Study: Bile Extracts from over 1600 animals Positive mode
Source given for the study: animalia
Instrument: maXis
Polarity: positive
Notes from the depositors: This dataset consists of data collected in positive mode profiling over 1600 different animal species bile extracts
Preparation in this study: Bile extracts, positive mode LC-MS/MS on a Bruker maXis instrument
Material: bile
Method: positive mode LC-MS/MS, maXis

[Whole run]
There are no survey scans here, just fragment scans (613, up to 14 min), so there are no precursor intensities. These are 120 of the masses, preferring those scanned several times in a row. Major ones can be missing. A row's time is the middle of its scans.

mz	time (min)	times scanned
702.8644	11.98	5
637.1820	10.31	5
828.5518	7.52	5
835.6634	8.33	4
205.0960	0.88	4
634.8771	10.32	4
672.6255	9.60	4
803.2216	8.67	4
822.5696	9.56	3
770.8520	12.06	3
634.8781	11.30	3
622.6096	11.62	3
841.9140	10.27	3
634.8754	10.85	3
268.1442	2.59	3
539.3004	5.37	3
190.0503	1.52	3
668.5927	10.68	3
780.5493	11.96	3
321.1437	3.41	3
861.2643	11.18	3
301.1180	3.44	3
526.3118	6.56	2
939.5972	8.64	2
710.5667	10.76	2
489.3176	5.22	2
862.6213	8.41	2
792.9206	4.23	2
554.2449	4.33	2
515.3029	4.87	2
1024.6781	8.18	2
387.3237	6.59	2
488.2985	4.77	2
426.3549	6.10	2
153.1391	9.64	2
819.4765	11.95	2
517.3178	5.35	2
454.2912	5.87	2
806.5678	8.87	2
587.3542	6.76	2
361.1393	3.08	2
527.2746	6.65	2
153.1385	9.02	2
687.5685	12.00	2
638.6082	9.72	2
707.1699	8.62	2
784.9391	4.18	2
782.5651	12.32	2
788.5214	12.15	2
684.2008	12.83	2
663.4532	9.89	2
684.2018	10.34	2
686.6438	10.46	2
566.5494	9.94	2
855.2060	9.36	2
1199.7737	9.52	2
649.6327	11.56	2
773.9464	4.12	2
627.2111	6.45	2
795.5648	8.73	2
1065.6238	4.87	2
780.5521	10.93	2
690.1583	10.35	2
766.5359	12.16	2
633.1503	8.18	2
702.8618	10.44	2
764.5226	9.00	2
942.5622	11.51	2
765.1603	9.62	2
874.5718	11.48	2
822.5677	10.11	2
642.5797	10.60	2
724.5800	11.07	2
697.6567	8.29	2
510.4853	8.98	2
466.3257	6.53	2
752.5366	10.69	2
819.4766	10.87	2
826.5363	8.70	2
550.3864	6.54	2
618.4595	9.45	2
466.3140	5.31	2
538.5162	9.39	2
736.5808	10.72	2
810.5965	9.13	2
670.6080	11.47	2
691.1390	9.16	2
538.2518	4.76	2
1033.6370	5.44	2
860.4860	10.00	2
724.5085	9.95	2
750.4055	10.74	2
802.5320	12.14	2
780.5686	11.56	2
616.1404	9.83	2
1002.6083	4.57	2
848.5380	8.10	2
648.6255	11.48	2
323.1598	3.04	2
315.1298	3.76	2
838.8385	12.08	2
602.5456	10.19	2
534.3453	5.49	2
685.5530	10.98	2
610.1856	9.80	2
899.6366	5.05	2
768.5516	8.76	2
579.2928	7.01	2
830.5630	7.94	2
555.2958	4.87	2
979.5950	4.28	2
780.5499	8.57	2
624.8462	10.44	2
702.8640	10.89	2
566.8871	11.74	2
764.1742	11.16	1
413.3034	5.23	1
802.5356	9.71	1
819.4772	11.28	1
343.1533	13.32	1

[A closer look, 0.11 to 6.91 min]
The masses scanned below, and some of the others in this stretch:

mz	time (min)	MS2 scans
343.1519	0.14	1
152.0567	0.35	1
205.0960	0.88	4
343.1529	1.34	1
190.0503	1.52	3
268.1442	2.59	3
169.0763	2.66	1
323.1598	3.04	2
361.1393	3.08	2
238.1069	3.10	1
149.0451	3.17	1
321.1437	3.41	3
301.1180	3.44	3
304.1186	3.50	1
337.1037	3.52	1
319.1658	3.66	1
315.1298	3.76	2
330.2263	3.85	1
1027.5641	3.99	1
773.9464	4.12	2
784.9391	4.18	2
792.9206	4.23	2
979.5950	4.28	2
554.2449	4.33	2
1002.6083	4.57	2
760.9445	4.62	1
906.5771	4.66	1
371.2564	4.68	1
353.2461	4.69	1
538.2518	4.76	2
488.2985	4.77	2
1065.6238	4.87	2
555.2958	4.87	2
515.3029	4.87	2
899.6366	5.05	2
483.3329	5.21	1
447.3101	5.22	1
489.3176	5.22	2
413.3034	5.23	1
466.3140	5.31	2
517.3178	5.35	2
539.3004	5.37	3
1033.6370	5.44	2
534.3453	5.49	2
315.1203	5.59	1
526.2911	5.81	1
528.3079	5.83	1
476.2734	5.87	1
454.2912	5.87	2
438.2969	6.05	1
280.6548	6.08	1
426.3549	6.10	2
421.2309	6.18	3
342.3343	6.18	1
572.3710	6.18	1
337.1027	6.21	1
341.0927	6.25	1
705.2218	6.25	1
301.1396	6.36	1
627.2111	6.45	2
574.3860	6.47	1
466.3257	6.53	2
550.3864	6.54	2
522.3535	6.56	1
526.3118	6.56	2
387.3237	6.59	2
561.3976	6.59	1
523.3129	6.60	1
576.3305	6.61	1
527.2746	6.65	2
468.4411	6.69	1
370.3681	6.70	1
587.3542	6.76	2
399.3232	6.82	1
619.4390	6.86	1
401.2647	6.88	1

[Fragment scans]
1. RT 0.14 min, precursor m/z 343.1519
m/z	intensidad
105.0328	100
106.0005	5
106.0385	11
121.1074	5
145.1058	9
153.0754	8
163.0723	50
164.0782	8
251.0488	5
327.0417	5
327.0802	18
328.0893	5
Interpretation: [M+H]+ of C20H22O5; probably Di(propylene glycol) dibenzoate, CC(COCC(C)OC(=O)c1ccccc1)OC(=O)c1ccccc1 or a near isomer. (p = 0.73).
Assigned peaks:
  105.0328 C7H5O+
  153.0754 C5H13O5+ (C15H10 lost)
Structure candidates for C20H22O5 [M+H]+, most likely first:
  0.44 Di(propylene glycol) dibenzoate, CC(COCC(C)OC(=O)c1ccccc1)OC(=O)c1ccccc1
  0.11 3-(2-benzoyloxypropoxy)propyl benzoate, CC(COCCCOC(=O)c1ccccc1)OC(=O)c1ccccc1
  0.10 2-(2-benzoyloxypropoxy)propyl benzoate, CC(COC(=O)c1ccccc1)OCC(C)OC(=O)c1ccccc1
  0.35 none of these

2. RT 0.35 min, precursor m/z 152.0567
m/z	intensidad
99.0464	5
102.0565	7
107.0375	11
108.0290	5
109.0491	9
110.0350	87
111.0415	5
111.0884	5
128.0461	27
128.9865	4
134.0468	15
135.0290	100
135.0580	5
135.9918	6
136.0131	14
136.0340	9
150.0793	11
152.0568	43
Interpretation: Composition C5H6N5O+; not identified further. (p = 0.97). Class: Imidazopyrimidines. This scan alone may not settle the call.
Assigned peaks:
  109.0491 C4H5N4+ (HNCO lost)
  110.0350 C4H4N3O+ (CH2N2 lost)
  134.0468 C5H4N5+ (H2O lost)
  135.0290 C5H3N4O+ (NH3 lost)
  152.0568 C5H6N5O+ precursor

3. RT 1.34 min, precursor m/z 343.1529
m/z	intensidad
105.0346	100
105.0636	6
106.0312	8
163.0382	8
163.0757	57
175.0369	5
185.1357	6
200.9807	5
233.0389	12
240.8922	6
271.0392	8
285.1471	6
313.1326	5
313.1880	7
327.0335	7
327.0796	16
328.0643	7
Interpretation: Composition C20H23O5+; not identified further.

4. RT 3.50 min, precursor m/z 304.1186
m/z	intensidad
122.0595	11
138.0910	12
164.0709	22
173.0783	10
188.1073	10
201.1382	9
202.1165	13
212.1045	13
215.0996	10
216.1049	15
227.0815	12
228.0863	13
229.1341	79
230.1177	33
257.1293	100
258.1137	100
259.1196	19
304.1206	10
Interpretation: Best ion formula, uncertain: C16H18NO5+. This ion alone may not settle the call.

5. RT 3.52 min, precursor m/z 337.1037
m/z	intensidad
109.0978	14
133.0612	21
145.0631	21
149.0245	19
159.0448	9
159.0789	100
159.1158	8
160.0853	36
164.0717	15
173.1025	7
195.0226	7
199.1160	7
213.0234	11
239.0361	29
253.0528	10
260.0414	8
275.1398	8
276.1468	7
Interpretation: Best ion formula, uncertain: C18H18NaO5+. (p = 0.56).
Assigned peaks:
  133.0612 C7H10NaO+
  159.0789 C11H11O+ (C7H7NaO4 lost)
  159.1158 C12H15+ (C6H3NaO5 lost)

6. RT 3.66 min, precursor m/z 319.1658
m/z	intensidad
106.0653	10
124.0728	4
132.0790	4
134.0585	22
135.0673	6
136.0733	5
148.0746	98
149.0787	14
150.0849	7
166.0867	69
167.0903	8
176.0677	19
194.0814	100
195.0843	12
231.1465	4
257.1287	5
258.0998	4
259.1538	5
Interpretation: Ion C17H23N2O4+, likely [M+H]+ of C17H22N2O4; structure open. (p = 0.86).
Assigned peaks:
  106.0653 C7H8N+
  134.0585 C8H8NO+ (C9H15NO3 lost)
  148.0746 C9H10NO+ (C8H13NO3 lost)
  166.0867 C9H12NO2+ (C8H11NO2 lost)
  194.0814 C10H12NO3+ (C7H11NO lost)
  231.1465 C14H19N2O+ (C3H4O3 lost)
  257.1287 C15H17N2O2+ (C2H6O2 lost)

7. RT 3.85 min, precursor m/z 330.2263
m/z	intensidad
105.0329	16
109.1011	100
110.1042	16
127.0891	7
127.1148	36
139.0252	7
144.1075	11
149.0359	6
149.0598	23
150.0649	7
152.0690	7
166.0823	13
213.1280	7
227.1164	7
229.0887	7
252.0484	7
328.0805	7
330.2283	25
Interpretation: Best ion formula, uncertain: C17H32NO5+. (p = 0.57).
Assigned peaks:
  105.0329 C7H5O+
  109.1011 C8H13+
  149.0598 C9H9O2+
  152.0690 C8H10NO2+
  213.1280 C15H17O+
  330.2283 C17H32NO5+ precursor

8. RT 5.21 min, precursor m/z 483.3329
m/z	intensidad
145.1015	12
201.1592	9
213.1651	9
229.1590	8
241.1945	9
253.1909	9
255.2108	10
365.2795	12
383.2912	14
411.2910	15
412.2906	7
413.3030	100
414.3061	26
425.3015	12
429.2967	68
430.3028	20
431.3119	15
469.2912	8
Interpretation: Best ion formula, uncertain: C27H47O7+.

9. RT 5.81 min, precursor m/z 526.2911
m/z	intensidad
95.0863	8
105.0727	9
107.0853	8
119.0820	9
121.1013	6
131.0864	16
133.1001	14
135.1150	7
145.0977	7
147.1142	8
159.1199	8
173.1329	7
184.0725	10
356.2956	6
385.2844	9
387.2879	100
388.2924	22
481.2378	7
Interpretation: Likely the lipid LPE 22:6 (C27H44NO7P, [M+H]+). This scan alone may not settle the call. (p = 0.70).
Assigned peaks:
  95.0863 C7H11+
  107.0853 C8H11+
  121.1013 C9H13+
  133.1001 C10H13+
  135.1150 C10H15+
  173.1329 C13H17+
  184.0725 C5H15NO4P+
  356.2956 C24H38NO+ (C3H7O6P lost)
  385.2844 C22H42O3P+ (C5H3NO4 lost)
  387.2879 C25H39O3+ (C2H6NO4P lost)

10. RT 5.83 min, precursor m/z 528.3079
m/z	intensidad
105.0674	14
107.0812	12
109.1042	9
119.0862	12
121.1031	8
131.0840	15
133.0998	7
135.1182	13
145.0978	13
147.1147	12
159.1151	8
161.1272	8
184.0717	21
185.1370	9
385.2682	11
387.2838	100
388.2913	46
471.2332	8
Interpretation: Composition C27H47NO7P+; not identified further. This scan alone may not settle the call.

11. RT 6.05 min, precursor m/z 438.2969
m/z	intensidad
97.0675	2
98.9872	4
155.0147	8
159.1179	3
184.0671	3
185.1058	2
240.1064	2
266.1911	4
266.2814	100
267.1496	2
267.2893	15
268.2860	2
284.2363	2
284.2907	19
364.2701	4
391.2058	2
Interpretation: A weak lead: LPE O-16:1, C21H44NO6P, [M+H]+. This scan alone may not settle the call. (p = 0.56).
Assigned peaks:
  266.2814 C18H36N+ (C3H9O6P lost)

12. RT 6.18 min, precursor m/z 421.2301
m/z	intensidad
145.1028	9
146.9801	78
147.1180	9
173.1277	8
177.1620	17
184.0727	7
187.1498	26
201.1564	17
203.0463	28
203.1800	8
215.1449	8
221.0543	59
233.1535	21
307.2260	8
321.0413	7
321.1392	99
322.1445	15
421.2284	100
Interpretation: Composition C18H39NaO7P+; not identified further. (p = 1.00).
Assigned peaks:
  146.9801 C2H5NaO4P+
  203.1800 C15H23+
  221.0543 C6H15NaO5P+
  233.1535 C15H21O2+
  421.2284 C18H39NaO7P+ precursor

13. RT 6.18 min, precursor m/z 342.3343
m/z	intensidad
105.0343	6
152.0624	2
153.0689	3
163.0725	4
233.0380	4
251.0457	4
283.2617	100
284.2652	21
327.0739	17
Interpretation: Tentatively hexadecanoylcholine, CCCCCCCCCCCCCCCC(=O)OCC[N+](C)(C)C or a related isomer (C21H44NO2, [M]+). (p = 0.69).
Assigned peaks:
  283.2617 C18H35O2+ (C3H9N lost)

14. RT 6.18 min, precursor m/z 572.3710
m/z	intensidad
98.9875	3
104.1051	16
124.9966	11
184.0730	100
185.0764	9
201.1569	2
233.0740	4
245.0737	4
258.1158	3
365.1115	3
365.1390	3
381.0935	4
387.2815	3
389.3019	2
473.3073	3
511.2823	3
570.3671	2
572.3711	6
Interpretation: LPC 22:4, C30H54NO7P, [M+H]+; lysophosphatidylcholine by its class-specific fragments.
Assigned peaks:
  184.0730 C5H15NO4P+

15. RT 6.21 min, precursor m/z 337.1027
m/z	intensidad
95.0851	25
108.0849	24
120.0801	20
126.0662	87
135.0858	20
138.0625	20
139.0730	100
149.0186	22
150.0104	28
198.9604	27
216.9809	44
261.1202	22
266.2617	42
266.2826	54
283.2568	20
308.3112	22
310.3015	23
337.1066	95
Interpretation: Small ions: 120.0801 C8H10N+, 95.0851 C7H11+.

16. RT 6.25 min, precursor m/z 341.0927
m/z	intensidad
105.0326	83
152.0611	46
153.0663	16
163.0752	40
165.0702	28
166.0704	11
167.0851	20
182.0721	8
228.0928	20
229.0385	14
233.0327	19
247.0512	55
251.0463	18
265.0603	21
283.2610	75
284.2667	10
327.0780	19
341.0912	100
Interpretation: Ion C19H18O4P+, likely [M+H]+ of C19H17O4P; structure open. (p = 0.80).
Assigned peaks:
  105.0326 C7H5O+
  165.0702 C13H9+ (C6H9O4P lost)
  167.0851 C13H11+ (C6H7O4P lost)
  247.0512 C13H12O3P+ (C6H6O lost)
  265.0603 C13H14O4P+ (C6H4 lost)
  327.0780 C18H16O4P+ (CH2 lost)
  341.0912 C19H18O4P+ precursor
Structure candidates for C19H17O4P [M+H]+, most likely first:
  0.40 (4-methylphenyl) diphenyl phosphate, Cc1ccc(OP(=O)(Oc2ccccc2)Oc2ccccc2)cc1
  0.10 Diphenylcresyl phosphate, Cc1ccccc1OP(=O)(Oc1ccccc1)Oc1ccccc1
  0.50 none of these

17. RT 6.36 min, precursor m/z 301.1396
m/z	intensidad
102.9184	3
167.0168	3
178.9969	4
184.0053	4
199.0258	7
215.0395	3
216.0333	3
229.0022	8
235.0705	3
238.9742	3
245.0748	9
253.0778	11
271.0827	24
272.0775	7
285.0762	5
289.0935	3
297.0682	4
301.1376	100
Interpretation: Best ion formula, uncertain: C16H22NaO4+. This scan alone may not settle the call.

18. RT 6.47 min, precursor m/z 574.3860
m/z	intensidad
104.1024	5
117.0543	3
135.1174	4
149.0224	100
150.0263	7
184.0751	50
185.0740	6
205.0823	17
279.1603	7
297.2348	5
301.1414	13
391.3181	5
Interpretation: A weak lead: PC O-20:0, C28H58NO7P, [M+Na]+. This scan alone may not settle the call. (p = 0.64).
Assigned peaks:
  149.0224 C8H5O3+
  184.0751 C12H10NO+

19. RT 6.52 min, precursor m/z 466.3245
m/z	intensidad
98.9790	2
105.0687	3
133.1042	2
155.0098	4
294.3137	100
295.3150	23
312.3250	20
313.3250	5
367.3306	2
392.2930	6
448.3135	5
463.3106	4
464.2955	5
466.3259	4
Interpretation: Ion C23H49NO6P+, likely [M+H]+ of C23H48NO6P; structure open. (p = 0.97). Class: Glycerophospholipids.
Assigned peaks:
  155.0098 C3H8O5P+
  294.3137 C20H40N+ (C3H9O6P lost)
  312.3250 C20H42NO+ (C3H7O5P lost)
  392.2930 C20H43NO4P+ (C3H6O2 lost)
  448.3135 C23H47NO5P+ (H2O lost)
  466.3259 C23H49NO6P+ precursor
Structure candidates for C23H48NO6P [M+H]+, most likely first:
  0.09 CCCCCCCCC=CCCCCCCCCNCCOP(=O)(O)OCC(O)CO (in silico)
  0.91 none of these

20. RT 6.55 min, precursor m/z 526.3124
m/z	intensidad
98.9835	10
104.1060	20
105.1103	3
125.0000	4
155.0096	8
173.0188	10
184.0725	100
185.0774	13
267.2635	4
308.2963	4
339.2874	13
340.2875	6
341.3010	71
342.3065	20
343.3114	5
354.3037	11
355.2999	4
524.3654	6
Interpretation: A weak lead: LPS 18:0, C24H48NO9P, [M+H]+. (p = 0.57).
Assigned peaks:
  98.9835 H4O4P+
  104.1060 C5H14NO+
  125.0000 C2H6O4P+
  155.0096 C3H8O5P+
  173.0188 C3H10O6P+
  184.0725 C5H15NO4P+
  339.2874 C21H39O3+ (C3H10NO6P lost)
  341.3010 C21H41O3+ (C3H8NO6P lost)

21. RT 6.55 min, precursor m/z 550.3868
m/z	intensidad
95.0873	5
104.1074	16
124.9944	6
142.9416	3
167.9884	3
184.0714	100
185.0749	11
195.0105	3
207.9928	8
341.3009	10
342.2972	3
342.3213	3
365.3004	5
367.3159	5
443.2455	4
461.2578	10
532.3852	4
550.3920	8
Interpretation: Lipid: LPC 20:1 (C28H56NO7P, [M+H]+). Double-bond position and branching are not determined.
Assigned peaks:
  104.1074 C5H14NO+
  184.0714 C5H15NO4P+
  341.3009 C21H41O3+
  365.3004 C23H41O3+
  367.3159 C23H43O3+ (C5H14NO4P lost)

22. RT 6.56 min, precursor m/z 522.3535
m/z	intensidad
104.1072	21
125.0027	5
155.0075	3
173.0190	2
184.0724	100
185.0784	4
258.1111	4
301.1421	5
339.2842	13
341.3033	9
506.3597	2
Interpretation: LPC 18:1, C26H52NO7P, [M+H]+; lysophosphatidylcholine by its class-specific fragments. Double-bond position and branching are not determined.
Assigned peaks:
  104.1072 C5H14NO+
  184.0724 C5H15NO4P+
  301.1421 C11H26O7P+
  341.3033 C21H41O3+ (C5H12NO4P lost)

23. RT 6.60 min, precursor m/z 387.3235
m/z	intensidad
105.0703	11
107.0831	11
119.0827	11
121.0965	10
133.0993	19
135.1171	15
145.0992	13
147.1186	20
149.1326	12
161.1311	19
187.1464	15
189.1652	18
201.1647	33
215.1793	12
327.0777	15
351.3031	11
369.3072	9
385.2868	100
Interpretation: Composition C26H43O2+; not identified further. This scan alone may not settle the call.

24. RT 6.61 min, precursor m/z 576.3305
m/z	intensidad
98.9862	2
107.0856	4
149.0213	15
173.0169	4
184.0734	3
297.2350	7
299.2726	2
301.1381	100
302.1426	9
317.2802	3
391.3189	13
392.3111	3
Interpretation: Formula candidates: C28H51NO9P+ 0.09.

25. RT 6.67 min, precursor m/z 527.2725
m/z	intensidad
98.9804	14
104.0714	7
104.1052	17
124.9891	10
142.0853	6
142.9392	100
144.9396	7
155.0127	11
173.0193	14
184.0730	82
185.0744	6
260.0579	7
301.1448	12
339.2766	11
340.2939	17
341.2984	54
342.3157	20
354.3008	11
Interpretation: Small ions: 104.1052 C5H14NO+, 104.0714 C4H10NO2+.

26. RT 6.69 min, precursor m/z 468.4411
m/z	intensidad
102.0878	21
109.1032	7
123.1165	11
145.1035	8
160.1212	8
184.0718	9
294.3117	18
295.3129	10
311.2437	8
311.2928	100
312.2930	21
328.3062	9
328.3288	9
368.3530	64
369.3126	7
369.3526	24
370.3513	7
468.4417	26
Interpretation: Tentatively CCCCCCCCCCCCCCCCCC(=O)OCCN1C(C)(C)CC(O)CC1(C)C or a related isomer (C29H57NO3, [M+H]+). (p = 0.70). Class: Fatty Acyls. This scan alone may not settle the call.
Assigned peaks:
  123.1165 C9H15+
  294.3117 C20H40N+ (C9H18O3 lost)
  311.2928 C20H39O2+ (C9H19NO lost)
  368.3530 C23H46NO2+ (C6H12O lost)
  369.3526 C27H45+
  468.4417 C29H58NO3+ precursor

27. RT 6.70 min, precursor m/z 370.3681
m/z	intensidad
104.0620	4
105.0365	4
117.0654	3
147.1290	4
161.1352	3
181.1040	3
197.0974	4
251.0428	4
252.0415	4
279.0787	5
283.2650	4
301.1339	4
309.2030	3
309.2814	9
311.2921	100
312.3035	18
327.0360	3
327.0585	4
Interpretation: Best ion formula, uncertain: C23H48NO2+. (p = 0.69).
Assigned peaks:
  311.2921 C20H39O2+ (C3H9N lost)

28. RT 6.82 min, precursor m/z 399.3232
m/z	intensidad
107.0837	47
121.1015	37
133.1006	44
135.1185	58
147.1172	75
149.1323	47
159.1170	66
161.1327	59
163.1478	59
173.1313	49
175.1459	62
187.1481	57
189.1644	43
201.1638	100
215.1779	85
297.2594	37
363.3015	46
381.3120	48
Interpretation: Best ion formula, uncertain: C27H43O2+. (p = 0.54).
Assigned peaks:
  107.0837 C8H11+
  121.1015 C9H13+
  133.1006 C10H13+
  147.1172 C11H15+
  149.1323 C11H17+
  159.1170 C12H15+
  161.1327 C12H17+
  163.1478 C12H19+
  173.1313 C13H17+
  175.1459 C13H19+
  187.1481 C14H19+
  189.1644 C14H21+
  201.1638 C15H21+ (C12H22O2 lost)
  215.1779 C16H23+ (C11H20O2 lost)
  363.3015 C27H39+ (2 H2O lost)
  381.3120 C27H41O+ (H2O lost)

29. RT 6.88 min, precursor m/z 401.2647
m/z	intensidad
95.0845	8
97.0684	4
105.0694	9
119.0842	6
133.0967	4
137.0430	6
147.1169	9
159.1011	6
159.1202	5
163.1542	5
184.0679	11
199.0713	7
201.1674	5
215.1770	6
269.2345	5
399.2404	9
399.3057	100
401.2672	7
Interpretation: Best ion formula, uncertain: C23H38NaO4+. This scan alone may not settle the call. Much of the strong signal is not assigned to this ion.

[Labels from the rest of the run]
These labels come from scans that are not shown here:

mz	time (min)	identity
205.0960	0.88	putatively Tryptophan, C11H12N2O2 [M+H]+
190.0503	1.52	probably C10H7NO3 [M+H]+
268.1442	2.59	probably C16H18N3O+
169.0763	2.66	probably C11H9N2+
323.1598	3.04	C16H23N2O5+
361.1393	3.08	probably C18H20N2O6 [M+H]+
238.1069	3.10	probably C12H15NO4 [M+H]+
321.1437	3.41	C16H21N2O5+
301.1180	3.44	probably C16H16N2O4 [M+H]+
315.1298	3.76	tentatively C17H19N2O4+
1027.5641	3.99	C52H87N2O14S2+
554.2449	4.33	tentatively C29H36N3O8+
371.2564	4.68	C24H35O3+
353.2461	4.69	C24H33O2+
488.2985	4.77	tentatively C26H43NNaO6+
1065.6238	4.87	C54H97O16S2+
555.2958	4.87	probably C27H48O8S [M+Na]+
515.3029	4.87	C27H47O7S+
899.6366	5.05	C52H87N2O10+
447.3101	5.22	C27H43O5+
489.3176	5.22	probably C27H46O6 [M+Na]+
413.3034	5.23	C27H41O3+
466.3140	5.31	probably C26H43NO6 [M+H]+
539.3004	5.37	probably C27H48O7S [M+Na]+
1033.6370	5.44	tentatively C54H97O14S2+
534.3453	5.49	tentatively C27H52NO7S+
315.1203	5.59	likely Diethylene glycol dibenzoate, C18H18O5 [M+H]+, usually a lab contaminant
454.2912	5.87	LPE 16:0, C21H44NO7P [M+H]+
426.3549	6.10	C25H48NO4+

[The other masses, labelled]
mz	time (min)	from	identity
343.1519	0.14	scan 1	likely Di(propylene glycol) dibenzoate or an isomer, C20H22O5 [M+H]+, usually a lab contaminant
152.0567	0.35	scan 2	probably C5H6N5O+
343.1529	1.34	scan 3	probably C20H23O5+
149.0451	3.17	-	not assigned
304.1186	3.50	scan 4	tentatively C16H18NO5+
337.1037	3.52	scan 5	tentatively C18H18NaO5+
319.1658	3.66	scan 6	probably C17H22N2O4 [M+H]+
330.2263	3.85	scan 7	tentatively C17H32NO5+
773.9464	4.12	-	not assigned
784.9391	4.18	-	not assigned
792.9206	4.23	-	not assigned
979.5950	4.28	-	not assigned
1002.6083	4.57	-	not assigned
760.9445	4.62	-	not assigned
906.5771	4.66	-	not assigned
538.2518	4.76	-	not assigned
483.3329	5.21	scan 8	tentatively C27H47O7+
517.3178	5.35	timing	probably [M+H]+ of the molecule that gives 539.3004 (C27H48O7S)
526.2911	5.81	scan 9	likely LPE 22:6, C27H44NO7P [M+H]+
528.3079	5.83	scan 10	probably C27H47NO7P+
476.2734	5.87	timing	probably [M+Na]+ of the molecule that gives 454.2912 (LPE 16:0)
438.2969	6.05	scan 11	tentatively LPE O-16:1, C21H44NO6P [M+H]+
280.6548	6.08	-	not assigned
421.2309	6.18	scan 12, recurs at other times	C18H39NaO7P+ (perhaps background, or a peak's tail)
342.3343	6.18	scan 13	tentatively hexadecanoylcholine or an isomer, C21H44NO2 [M]+
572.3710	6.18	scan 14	LPC 22:4, C30H54NO7P [M+H]+
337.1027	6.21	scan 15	not assigned
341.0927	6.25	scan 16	probably C19H17O4P [M+H]+
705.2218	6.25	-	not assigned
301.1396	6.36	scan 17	tentatively C16H22NaO4+
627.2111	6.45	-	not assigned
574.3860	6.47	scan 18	tentatively PC O-20:0, C28H58NO7P [M+Na]+
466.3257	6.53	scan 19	probably C23H48NO6P [M+H]+
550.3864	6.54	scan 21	LPC 20:1, C28H56NO7P [M+H]+
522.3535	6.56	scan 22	LPC 18:1, C26H52NO7P [M+H]+
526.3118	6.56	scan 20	tentatively LPS 18:0, C24H48NO9P [M+H]+
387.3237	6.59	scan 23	probably C26H43O2+
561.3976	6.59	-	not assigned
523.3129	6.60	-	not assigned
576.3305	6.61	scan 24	not assigned
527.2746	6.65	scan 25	not assigned
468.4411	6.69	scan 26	tentatively CCCCCCCCCCCCCCCCCC(=O)OCCN1C(C)(C)CC(O)CC1(C)C or an isomer, C29H57NO3 [M+H]+, usually a lab contaminant
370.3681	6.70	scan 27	tentatively C23H48NO2+
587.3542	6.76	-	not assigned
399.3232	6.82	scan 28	tentatively C27H43O2+
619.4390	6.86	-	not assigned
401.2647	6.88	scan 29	tentatively C23H38NaO4+ (the spectrum may be mixed)

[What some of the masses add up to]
- At 5.37 min, 2 masses probably come from one molecule, C27H48O7S: 539.3004 [M+Na]+ and 517.3178 [M+H]+.
- At 5.87 min, 2 masses probably come from one molecule, LPE 16:0 (C21H44NO7P): 454.2912 [M+H]+ and 476.2734 [M+Na]+.